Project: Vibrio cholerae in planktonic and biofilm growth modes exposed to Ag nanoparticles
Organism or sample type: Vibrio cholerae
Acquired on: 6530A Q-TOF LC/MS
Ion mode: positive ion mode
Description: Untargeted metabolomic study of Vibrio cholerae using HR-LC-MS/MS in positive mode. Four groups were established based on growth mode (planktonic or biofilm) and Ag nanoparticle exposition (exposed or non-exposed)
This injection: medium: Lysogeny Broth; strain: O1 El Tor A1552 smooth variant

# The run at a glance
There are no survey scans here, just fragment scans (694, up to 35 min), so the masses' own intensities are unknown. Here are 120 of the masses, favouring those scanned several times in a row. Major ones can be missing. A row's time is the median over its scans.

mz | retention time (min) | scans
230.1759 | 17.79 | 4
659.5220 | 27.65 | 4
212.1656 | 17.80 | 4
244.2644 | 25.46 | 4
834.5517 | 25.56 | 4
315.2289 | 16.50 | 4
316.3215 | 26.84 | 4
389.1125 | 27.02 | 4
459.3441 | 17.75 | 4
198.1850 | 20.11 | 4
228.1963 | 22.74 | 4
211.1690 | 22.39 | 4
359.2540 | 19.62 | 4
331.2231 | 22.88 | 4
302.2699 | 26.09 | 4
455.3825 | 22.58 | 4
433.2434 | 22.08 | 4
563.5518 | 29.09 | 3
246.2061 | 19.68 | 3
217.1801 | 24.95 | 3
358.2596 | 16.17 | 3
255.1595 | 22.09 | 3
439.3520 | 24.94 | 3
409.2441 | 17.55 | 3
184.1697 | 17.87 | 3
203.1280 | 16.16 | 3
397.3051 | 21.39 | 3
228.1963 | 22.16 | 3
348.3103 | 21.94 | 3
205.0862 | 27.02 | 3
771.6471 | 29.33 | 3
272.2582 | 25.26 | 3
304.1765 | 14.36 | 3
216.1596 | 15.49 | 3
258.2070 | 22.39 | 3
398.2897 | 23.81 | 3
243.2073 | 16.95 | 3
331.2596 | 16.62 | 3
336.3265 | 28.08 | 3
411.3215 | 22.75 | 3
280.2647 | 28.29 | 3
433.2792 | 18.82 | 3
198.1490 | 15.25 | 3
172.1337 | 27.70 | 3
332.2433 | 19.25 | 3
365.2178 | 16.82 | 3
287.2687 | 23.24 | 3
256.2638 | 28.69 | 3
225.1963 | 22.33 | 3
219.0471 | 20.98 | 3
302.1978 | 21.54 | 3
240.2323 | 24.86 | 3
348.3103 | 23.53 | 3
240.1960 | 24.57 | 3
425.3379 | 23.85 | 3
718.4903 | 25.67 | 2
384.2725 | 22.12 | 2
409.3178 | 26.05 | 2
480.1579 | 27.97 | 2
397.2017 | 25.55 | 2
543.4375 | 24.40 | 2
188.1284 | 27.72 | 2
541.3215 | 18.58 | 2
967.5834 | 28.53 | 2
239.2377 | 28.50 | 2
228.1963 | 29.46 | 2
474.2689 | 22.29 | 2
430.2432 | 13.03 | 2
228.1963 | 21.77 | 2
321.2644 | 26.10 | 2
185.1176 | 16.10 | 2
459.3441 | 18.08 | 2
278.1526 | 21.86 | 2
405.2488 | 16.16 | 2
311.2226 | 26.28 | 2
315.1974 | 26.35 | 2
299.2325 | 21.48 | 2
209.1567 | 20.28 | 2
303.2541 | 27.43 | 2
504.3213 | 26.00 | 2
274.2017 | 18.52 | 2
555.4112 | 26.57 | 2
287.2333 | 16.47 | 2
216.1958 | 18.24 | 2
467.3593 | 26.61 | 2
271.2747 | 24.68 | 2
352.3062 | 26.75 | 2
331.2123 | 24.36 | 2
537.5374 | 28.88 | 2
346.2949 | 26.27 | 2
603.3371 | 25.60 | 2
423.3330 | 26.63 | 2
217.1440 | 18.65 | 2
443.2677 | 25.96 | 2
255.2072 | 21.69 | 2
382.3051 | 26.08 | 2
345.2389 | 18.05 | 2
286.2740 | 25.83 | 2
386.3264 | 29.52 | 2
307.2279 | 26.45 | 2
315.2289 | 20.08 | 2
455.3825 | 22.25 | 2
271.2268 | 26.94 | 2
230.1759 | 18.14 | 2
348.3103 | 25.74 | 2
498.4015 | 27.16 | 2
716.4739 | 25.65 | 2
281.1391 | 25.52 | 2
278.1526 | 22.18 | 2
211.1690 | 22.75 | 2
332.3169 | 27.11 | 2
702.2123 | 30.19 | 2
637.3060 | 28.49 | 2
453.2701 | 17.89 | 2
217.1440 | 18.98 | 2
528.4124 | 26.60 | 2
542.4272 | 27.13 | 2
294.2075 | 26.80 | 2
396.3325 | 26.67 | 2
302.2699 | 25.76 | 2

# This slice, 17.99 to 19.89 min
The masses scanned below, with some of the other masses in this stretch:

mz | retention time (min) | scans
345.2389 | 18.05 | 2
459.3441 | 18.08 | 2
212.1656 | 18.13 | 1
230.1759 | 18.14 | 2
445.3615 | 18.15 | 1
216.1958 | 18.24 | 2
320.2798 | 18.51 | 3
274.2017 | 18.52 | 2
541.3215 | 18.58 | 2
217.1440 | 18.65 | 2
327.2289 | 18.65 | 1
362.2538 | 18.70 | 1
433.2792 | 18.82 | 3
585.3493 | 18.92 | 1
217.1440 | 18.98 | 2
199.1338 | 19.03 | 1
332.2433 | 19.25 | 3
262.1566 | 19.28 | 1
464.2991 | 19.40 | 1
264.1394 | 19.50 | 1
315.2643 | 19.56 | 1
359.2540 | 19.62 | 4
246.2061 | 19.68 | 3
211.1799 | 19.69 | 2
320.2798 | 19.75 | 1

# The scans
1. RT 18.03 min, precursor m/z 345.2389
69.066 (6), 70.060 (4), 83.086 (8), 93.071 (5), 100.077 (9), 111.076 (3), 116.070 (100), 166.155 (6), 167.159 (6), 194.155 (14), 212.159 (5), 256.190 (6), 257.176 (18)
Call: Ion formula probably C17H33N2O5+. This scan alone may not settle the call.
Peak formulas, by exact mass:
83.086: C6H11+
93.071: C7H9+
116.070: C5H10NO2+
194.155: C12H20NO+
256.190: C14H26NO3+ (C3H7NO2 lost)

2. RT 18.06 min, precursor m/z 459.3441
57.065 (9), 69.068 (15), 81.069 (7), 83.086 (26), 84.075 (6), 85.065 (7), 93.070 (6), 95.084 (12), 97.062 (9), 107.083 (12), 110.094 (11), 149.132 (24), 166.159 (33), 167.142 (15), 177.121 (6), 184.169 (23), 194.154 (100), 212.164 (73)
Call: Ion formula probably C24H47N2O6+.
Peak formulas, by exact mass:
69.068: C5H9+
81.069: C6H9+
83.086: C6H11+
85.065: C5H9O+
93.070: C7H9+
95.084: C7H11+
149.132: C11H17+
166.159: C11H20N+
167.142: C11H19O+
184.169: C11H22NO+
194.154: C12H20NO+
212.164: C12H22NO2+

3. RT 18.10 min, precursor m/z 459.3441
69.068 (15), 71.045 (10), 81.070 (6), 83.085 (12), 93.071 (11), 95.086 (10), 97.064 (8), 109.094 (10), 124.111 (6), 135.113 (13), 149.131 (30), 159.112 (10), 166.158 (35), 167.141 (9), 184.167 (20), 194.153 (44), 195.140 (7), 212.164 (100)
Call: Ion formula probably C24H47N2O6+.
Peak formulas, by exact mass:
69.068: C5H9+
81.070: C6H9+
83.085: C6H11+
95.086: C7H11+
97.064: C6H9O+
124.111: C8H14N+
135.113: C5H15N2O2+
149.131: C11H17+
159.112: C7H15N2O2+
166.158: C11H20N+
167.141: C11H19O+
184.167: C11H22NO+
194.153: C12H20NO+
212.164: C12H22NO2+

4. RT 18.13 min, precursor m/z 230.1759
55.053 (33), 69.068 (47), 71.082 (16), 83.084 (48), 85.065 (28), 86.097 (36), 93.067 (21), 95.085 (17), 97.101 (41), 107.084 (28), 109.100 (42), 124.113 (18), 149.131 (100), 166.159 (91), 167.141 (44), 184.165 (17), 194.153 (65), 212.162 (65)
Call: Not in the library, but it fragments like Dodecanedioic acid (O=C(O)CCCCCCCCCCC(=O)O) offset by -0.9840 = +HN -O. Likely C12H23NO3, observed as [M+H]+. The scaffold is a hypothesis.
Peak formulas, by exact mass:
55.053: C4H7+
69.068: C5H9+
83.084: C6H11+
85.065: C5H9O+
95.085: C7H11+
97.101: C7H13+
107.084: C8H11+
109.100: C8H13+
124.113: C8H14N+
149.131: C11H17+
166.159: C11H20N+ (CH2O2 + H2O lost)
167.141: C11H19O+ (CH5NO2 lost)
194.153: C12H20NO+ (2 H2O lost)
212.162: C12H22NO2+ (H2O lost)

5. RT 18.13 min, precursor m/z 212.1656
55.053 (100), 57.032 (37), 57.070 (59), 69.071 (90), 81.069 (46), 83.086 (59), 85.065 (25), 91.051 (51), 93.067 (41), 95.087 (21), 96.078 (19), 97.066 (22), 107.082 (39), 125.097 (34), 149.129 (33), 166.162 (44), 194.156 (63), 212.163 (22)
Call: Appears at about the same time as scan 4, and the two masses fit one molecule, C12H23NO3, as [M+H]+ there and [M+H-H2O]+ here. The ion is then C12H22NO2+.
Peak formulas, by exact mass:
55.053: C4H7+
57.032: C3H5O+
57.070: C4H9+
69.071: C5H9+
81.069: C6H9+
83.086: C6H11+
85.065: C5H9O+
97.066: C6H9O+
125.097: C8H13O+ (C4H9NO lost)
212.163: C12H22NO2+ (precursor)

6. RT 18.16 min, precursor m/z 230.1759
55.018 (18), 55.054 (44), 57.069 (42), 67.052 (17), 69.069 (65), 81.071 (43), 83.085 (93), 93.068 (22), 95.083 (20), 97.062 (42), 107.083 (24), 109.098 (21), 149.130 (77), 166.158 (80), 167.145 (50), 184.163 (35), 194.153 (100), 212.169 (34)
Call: C12H24NO3+; most likely C12H23NO3 as [M+H]+. No structure assigned.
Candidates for C12H23NO3 [M+H]+, with the chance of each:
0.20 12-amino-12-oxododecanoic acid, NC(=O)CCCCCCCCCCC(=O)O (in silico)
0.80 none of these
Peak formulas, by exact mass:
55.018: C3H3O+
55.054: C4H7+
57.069: C4H9+
69.069: C5H9+
81.071: C6H9+
83.085: C6H11+
93.068: C7H9+
166.158: C11H20N+ (CH2O2 + H2O lost)
194.153: C12H20NO+ (2 H2O lost)

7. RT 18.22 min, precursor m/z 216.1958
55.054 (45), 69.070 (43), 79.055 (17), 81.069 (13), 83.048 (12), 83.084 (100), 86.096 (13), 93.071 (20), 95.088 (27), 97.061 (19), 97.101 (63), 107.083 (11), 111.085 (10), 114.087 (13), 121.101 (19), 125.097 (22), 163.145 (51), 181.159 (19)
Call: Ion formula C12H26NO2+; adduct and structure open.
Peak formulas, by exact mass:
55.054: C4H7+
69.070: C5H9+
79.055: C6H7+
81.069: C6H9+
83.048: C5H7O+
83.084: C6H11+
86.096: C5H12N+
97.101: C7H13+
121.101: C9H13+
181.159: C12H21O+ (H2O + NH3 lost)

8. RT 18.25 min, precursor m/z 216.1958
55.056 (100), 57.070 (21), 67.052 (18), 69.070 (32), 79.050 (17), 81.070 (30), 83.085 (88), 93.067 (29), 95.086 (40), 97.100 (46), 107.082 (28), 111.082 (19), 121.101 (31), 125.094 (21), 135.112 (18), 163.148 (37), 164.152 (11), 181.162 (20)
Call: Ion formula C12H26NO2+; adduct and structure open.
Peak formulas, by exact mass:
57.070: C4H9+
69.070: C5H9+
81.070: C6H9+
83.085: C6H11+
95.086: C7H11+
97.100: C7H13+
111.082: C7H11O+
121.101: C9H13+
163.148: C12H19+ (2 H2O + NH3 lost)

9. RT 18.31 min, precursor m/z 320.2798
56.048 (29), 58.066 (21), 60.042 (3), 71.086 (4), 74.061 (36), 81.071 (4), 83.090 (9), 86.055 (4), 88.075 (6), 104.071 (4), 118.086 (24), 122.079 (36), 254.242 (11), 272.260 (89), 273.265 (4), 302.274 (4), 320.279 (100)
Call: Ion formula probably C17H38NO4+.
Candidates for C17H37NO4 [M+H]+, with the chance of each:
0.06 3-decoxy-N,N-bis(2-hydroxyethyl)propan-1-amine oxide, CCCCCCCCCCOCCC[N+]([O-])(CCO)CCO
0.04 [O-][N+](CCO)(CCO)CCCCCCCCCCCCCO (in silico)
0.03 CCCCCCCCCCCC(O)C[N+]([O-])(CCO)CCO (in silico)
0.87 none of these
Peak formulas, by exact mass:
56.048: C3H6N+
58.066: C3H8N+
71.086: C5H11+
74.061: C3H8NO+
81.071: C6H9+
88.075: C4H10NO+
104.071: C4H10NO2+
118.086: C5H12NO2+
122.079: C4H12NO3+
320.279: C17H38NO4+ (precursor)

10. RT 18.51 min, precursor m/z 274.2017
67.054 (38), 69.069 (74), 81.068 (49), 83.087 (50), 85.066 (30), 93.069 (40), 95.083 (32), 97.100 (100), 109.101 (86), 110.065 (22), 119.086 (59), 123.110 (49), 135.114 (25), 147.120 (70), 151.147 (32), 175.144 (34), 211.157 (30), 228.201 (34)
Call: Ion formula probably C14H28NO4+.
Peak formulas, by exact mass:
67.054: C5H7+
69.069: C5H9+
81.068: C6H9+
85.066: C5H9O+
93.069: C7H9+
97.100: C7H13+
109.101: C8H13+
119.086: C9H11+
151.147: C11H19+

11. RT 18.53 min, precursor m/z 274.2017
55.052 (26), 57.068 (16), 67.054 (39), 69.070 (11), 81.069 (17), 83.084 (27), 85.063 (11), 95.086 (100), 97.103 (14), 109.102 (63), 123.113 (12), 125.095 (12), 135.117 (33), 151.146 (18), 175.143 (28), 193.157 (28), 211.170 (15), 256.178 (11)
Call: Ion formula C14H28NO4+; adduct and structure open.
Peak formulas, by exact mass:
67.054: C5H7+
69.070: C5H9+
81.069: C6H9+
83.084: C6H11+
85.063: C5H9O+
95.086: C7H11+
109.102: C8H13+
125.095: C8H13O+
135.117: C10H15+
193.157: C13H21O+
211.170: C13H23O2+ (CH5NO2 lost)

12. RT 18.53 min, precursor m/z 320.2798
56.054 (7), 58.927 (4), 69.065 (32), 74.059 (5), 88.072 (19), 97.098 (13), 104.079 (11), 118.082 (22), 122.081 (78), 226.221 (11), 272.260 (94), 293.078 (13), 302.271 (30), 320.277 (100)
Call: Ion formula C17H38NO4+; adduct and structure open. This scan alone may not settle the call.

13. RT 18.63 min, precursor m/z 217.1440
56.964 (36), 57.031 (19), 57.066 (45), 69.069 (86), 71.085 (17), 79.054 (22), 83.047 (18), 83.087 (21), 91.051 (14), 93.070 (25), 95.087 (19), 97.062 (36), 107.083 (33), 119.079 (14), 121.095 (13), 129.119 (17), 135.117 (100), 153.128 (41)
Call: Likely Undecanedioic acid, O=C(O)CCCCCCCCCC(=O)O (C11H20O4, [M+H]+). This scan alone may not settle the call.
Candidates for C11H20O4 [M+H]+, with the chance of each:
0.81 Undecanedioic acid, O=C(O)CCCCCCCCCC(=O)O
0.19 none of these
Peak formulas, by exact mass:
69.069: C5H9+
71.085: C5H11+
79.054: C6H7+
83.047: C5H7O+
93.070: C7H9+
135.117: C10H15+
153.128: C10H17O+ (CH2O2 + H2O lost)

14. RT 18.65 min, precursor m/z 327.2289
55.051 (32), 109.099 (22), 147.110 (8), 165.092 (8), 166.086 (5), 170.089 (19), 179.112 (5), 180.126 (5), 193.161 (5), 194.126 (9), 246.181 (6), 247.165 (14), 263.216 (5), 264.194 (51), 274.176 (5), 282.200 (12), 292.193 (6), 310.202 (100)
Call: Ion formula probably C17H31N2O4+.
Peak formulas, by exact mass:
109.099: C8H13+
165.092: C10H13O2+
166.086: C9H12NO2+
247.165: C11H23N2O4+ (C6H8 lost)
264.194: C16H26NO2+ (CH5NO2 lost)
310.202: C17H28NO4+ (NH3 lost)

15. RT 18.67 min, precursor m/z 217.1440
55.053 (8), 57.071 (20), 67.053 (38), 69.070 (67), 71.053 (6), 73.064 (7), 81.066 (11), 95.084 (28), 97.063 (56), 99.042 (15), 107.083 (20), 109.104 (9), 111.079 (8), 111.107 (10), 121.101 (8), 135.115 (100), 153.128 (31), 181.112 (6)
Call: [M+H]+ of C11H20O4; a weak lead is Undecanedioic acid, O=C(O)CCCCCCCCCC(=O)O or something close to it.
Candidates for C11H20O4 [M+H]+, with the chance of each:
0.47 Undecanedioic acid, O=C(O)CCCCCCCCCC(=O)O
0.53 none of these
Peak formulas, by exact mass:
55.053: C4H7+
57.071: C4H9+
67.053: C5H7+
69.070: C5H9+
73.064: C4H9O+
95.084: C7H11+
97.063: C6H9O+
99.042: C5H7O2+
111.079: C7H11O+
121.101: C9H13+
135.115: C10H15+
153.128: C10H17O+ (CH2O2 + H2O lost)

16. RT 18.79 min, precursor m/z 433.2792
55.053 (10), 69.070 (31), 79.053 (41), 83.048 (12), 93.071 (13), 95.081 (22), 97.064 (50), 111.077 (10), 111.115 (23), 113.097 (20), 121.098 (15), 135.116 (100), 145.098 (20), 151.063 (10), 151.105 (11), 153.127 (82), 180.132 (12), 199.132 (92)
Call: Ion formula C22H41O8+; adduct and structure open. Another ion of the same compound would help confirm this.
Peak formulas, by exact mass:
55.053: C4H7+
69.070: C5H9+
79.053: C6H7+
83.048: C5H7O+
93.071: C7H9+
97.064: C6H9O+
111.115: C8H15+
113.097: C7H13O+
135.116: C10H15+
153.127: C10H17O+
199.132: C11H19O3+

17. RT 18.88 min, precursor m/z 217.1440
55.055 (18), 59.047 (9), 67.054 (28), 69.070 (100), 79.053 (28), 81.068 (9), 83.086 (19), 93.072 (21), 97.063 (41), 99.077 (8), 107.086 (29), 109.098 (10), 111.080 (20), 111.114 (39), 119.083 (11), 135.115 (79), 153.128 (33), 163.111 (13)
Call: Likely Undecanedioic acid, O=C(O)CCCCCCCCCC(=O)O (C11H20O4, [M+H]+).
Candidates for C11H20O4 [M+H]+, with the chance of each:
0.84 Undecanedioic acid, O=C(O)CCCCCCCCCC(=O)O
0.16 none of these
Peak formulas, by exact mass:
55.055: C4H7+
59.047: C3H7O+
67.054: C5H7+
69.070: C5H9+
79.053: C6H7+
81.068: C6H9+
83.086: C6H11+
107.086: C8H11+
111.080: C7H11O+
135.115: C10H15+
153.128: C10H17O+ (CH2O2 + H2O lost)
163.111: C11H15O+ (3 H2O lost)

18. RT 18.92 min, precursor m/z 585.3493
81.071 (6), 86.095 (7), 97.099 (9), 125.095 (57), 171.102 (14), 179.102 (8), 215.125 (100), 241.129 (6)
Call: Ion formula probably C27H53O13+.
Candidates for C27H52O13 [M+H]+, with the chance of each:
0.31 COCC(COC1(C)OC(C)(COC2(C)OC(C)(CO)C(C)(O)C(C)(O)C2(C)O)C(C)(O)C(C)(O)C1(C)O)OC
0.69 none of these
Peak formulas, by exact mass:
81.071: C6H9+
125.095: C8H13O+
171.102: C9H15O3+
215.125: C11H19O4+
241.129: C9H21O7+

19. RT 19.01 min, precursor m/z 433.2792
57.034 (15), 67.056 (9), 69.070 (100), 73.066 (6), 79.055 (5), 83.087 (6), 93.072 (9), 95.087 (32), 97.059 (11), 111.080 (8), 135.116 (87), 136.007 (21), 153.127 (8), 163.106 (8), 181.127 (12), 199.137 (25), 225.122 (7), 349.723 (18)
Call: Likely Undecanedioic acid, O=C(O)CCCCCCCCCC(=O)O (C11H20O4, [2M+H]+). Another ion of the same compound would help confirm this.
Peak formulas, by exact mass:
57.034: C3H5O+
69.070: C5H9+
73.066: C4H9O+
79.055: C6H7+
95.087: C7H11+
111.080: C7H11O+
135.116: C10H15+
153.127: C10H17O+

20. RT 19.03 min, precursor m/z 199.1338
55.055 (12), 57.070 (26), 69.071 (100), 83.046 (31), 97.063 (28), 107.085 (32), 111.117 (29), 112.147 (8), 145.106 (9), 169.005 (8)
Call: Elutes with scan 17, and together they fit one molecule, C11H20O4, as [M+H]+ there and [M+H-H2O]+ here. That would make the ion C11H19O3+.
Peak formulas, by exact mass:
55.055: C4H7+
57.070: C4H9+
69.071: C5H9+
97.063: C6H9O+
107.085: C8H11+ (C3H8O3 lost)
111.117: C8H15+ (C3H4O3 lost)

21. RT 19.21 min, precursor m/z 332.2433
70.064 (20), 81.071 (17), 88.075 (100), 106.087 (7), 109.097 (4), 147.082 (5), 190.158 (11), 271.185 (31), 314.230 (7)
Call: C17H34NO5+; most likely C17H33NO5 as [M+H]+. No structure assigned.
Candidates for C17H33NO5 [M+H]+, with the chance of each:
0.21 O=C(O)CCCCCCCCCCCC(=O)OCCNCCO (in silico)
0.79 none of these
Peak formulas, by exact mass:
70.064: C4H8N+
88.075: C4H10NO+
106.087: C4H12NO2+
314.230: C17H32NO4+ (H2O lost)

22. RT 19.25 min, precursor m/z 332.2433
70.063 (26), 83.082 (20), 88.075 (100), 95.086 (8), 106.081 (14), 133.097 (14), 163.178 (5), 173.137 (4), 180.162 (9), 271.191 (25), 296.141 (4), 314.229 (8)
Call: C17H34NO5+; most likely C17H33NO5 as [M+H]+. No structure assigned.
Candidates for C17H33NO5 [M+H]+, with the chance of each:
0.21 O=C(O)CCCCCCCCCCCC(=O)OCCNCCO (in silico)
0.79 none of these
Peak formulas, by exact mass:
70.063: C4H8N+
88.075: C4H10NO+
95.086: C7H11+
271.191: C15H27O4+ (C2H7NO lost)
314.229: C17H32NO4+ (H2O lost)

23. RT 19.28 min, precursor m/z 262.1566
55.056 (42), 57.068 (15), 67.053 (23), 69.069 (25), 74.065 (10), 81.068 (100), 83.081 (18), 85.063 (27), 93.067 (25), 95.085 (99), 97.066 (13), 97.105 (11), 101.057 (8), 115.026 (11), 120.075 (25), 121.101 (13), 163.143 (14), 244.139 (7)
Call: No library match. No confident formula. Fragments with one fitting formula: 121.101 C9H13+, 97.066 C6H9O+, 69.069 C5H9+.

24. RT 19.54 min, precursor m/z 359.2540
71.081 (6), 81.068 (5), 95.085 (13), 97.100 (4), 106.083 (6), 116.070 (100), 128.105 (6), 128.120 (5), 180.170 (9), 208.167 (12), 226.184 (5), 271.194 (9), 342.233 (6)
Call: Ion formula probably C18H35N2O5+. This scan alone may not settle the call.
Peak formulas, by exact mass:
81.068: C6H9+
95.085: C7H11+
116.070: C5H10NO2+
128.105: C7H14NO+
208.167: C13H22NO+

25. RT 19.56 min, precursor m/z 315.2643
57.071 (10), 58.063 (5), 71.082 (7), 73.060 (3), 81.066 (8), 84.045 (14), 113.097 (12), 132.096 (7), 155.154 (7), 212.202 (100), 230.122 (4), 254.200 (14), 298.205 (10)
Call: C17H35N2O3+; most likely C17H34N2O3 as [M+H]+. No structure assigned.
Candidates for C17H34N2O3 [M+H]+, with the chance of each:
0.35 2-[3-(decanoylamino)propyl-dimethylazaniumyl]acetate, CCCCCCCCCC(=O)NCCC[N+](C)(C)CC(=O)[O-]
0.65 none of these
Peak formulas, by exact mass:
57.071: C4H9+
84.045: C4H6NO+
113.097: C7H13O+
155.154: C9H19N2+
212.202: C13H26NO+

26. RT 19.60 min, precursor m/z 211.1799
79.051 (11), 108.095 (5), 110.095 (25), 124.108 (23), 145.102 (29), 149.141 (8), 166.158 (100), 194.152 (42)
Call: Ion formula probably C12H23N2O+.
Peak formulas, by exact mass:
110.095: C7H12N+
166.158: C11H20N+ (CH3NO lost)
194.152: C12H20NO+ (NH3 lost)

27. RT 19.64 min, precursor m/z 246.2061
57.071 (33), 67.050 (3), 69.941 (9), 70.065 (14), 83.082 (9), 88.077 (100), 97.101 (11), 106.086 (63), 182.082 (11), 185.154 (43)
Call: C13H28NO3+; most likely C13H27NO3 as [M+H]+. No structure assigned. Likely class: Fatty Acyls.
Candidates for C13H27NO3 [M+H]+, with the chance of each:
0.28 N,N-bis(2-hydroxyethyl)nonanamide, CCCCCCCCC(=O)N(CCO)CCO
0.07 2-(2-hydroxyethylamino)ethyl nonanoate, CCCCCCCCC(=O)OCCNCCO
0.65 none of these
Peak formulas, by exact mass:
57.071: C4H9+
70.065: C4H8N+
88.077: C4H10NO+
97.101: C7H13+
106.086: C4H12NO2+
185.154: C11H21O2+ (C2H7NO lost)

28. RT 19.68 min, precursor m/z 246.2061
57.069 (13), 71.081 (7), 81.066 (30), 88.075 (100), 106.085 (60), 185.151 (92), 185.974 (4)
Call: C13H28NO3+; most likely C13H27NO3 as [M+H]+. No structure assigned.
Candidates for C13H27NO3 [M+H]+, with the chance of each:
0.28 N,N-bis(2-hydroxyethyl)nonanamide, CCCCCCCCC(=O)N(CCO)CCO
0.07 2-(2-hydroxyethylamino)ethyl nonanoate, CCCCCCCCC(=O)OCCNCCO
0.65 none of these
Peak formulas, by exact mass:
57.069: C4H9+
88.075: C4H10NO+
106.085: C4H12NO2+
185.151: C11H21O2+ (C2H7NO lost)

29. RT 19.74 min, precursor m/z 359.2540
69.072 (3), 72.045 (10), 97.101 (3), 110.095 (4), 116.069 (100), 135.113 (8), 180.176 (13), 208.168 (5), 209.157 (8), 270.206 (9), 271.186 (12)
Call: Ion formula probably C18H35N2O5+. This scan alone may not settle the call.
Peak formulas, by exact mass:
72.045: C3H6NO+
116.069: C5H10NO2+
135.113: C5H15N2O2+
208.168: C13H22NO+
270.206: C15H28NO3+ (C3H7NO2 lost)

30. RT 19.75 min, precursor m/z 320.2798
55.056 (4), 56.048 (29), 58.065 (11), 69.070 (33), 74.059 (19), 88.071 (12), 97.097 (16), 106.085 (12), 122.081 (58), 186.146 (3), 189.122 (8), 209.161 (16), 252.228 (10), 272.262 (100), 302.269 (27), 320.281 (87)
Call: Ion formula probably C17H38NO4+.
Candidates for C17H37NO4 [M+H]+, with the chance of each:
0.12 [O-][N+](CCO)(CCO)CCCCCCCCCCCCCO (in silico)
0.88 none of these
Peak formulas, by exact mass:
56.048: C3H6N+
58.065: C3H8N+
69.070: C5H9+
74.059: C3H8NO+
106.085: C4H12NO2+
122.081: C4H12NO3+
302.269: C17H36NO3+ (H2O lost)
320.281: C17H38NO4+ (precursor)

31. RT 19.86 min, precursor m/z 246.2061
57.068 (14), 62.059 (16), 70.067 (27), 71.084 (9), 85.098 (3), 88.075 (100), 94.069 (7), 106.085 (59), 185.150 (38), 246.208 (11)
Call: C13H28NO3+; most likely C13H27NO3 as [M+H]+. No structure assigned.
Candidates for C13H27NO3 [M+H]+, with the chance of each:
0.28 N,N-bis(2-hydroxyethyl)nonanamide, CCCCCCCCC(=O)N(CCO)CCO
0.07 2-(2-hydroxyethylamino)ethyl nonanoate, CCCCCCCCC(=O)OCCNCCO
0.65 none of these
Peak formulas, by exact mass:
62.059: C2H8NO+
71.084: C5H11+
88.075: C4H10NO+
106.085: C4H12NO2+

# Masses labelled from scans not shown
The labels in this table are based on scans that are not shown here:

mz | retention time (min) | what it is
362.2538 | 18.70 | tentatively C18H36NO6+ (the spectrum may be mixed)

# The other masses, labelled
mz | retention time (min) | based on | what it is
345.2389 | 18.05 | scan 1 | tentatively C17H33N2O5+
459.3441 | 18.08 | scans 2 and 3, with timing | probably [2M+H]+ of the molecule that gives 230.1759 (C12H23NO3)
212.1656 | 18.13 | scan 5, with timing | probably [M+H-H2O]+ of the molecule that gives 230.1759 (C12H23NO3)
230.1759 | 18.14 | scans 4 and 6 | probably C12H23NO3 [M+H]+
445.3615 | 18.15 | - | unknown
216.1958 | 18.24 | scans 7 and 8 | C12H26NO2+
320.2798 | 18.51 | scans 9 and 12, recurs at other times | tentatively C17H38NO4+ (perhaps background, or a peak's tail)
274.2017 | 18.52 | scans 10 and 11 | tentatively C14H28NO4+
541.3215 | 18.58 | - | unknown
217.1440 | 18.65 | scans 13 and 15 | likely Undecanedioic acid, C11H20O4 [M+H]+
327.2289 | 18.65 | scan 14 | tentatively C17H31N2O4+
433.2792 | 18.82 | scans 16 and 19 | likely Undecanedioic acid, C11H20O4 [2M+H]+
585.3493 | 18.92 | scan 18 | tentatively C27H53O13+
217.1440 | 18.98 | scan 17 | likely Undecanedioic acid, C11H20O4 [M+H]+
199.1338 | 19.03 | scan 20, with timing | probably [M+H-H2O]+ of the molecule that gives 217.1440 (likely Undecanedioic acid)
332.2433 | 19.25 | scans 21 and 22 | probably C17H33NO5 [M+H]+
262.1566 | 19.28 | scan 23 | unknown
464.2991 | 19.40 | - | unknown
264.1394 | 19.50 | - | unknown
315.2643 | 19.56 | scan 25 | probably C17H34N2O3 [M+H]+
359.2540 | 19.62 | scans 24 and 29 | tentatively C18H35N2O5+
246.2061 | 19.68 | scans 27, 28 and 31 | probably C13H27NO3 [M+H]+
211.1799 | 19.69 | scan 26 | tentatively C12H23N2O+
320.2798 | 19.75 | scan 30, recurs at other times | tentatively C17H38NO4+ (perhaps background, or a peak's tail)

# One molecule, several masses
- At 18.14 min, 3 masses probably come from one molecule, C12H23NO3: 230.1759 [M+H]+, 212.1656 [M+H-H2O]+ and 459.3441 [2M+H]+.
- At 18.98 min, 2 masses probably come from one molecule, likely Undecanedioic acid (C11H20O4): 217.1440 [M+H]+ and 199.1338 [M+H-H2O]+.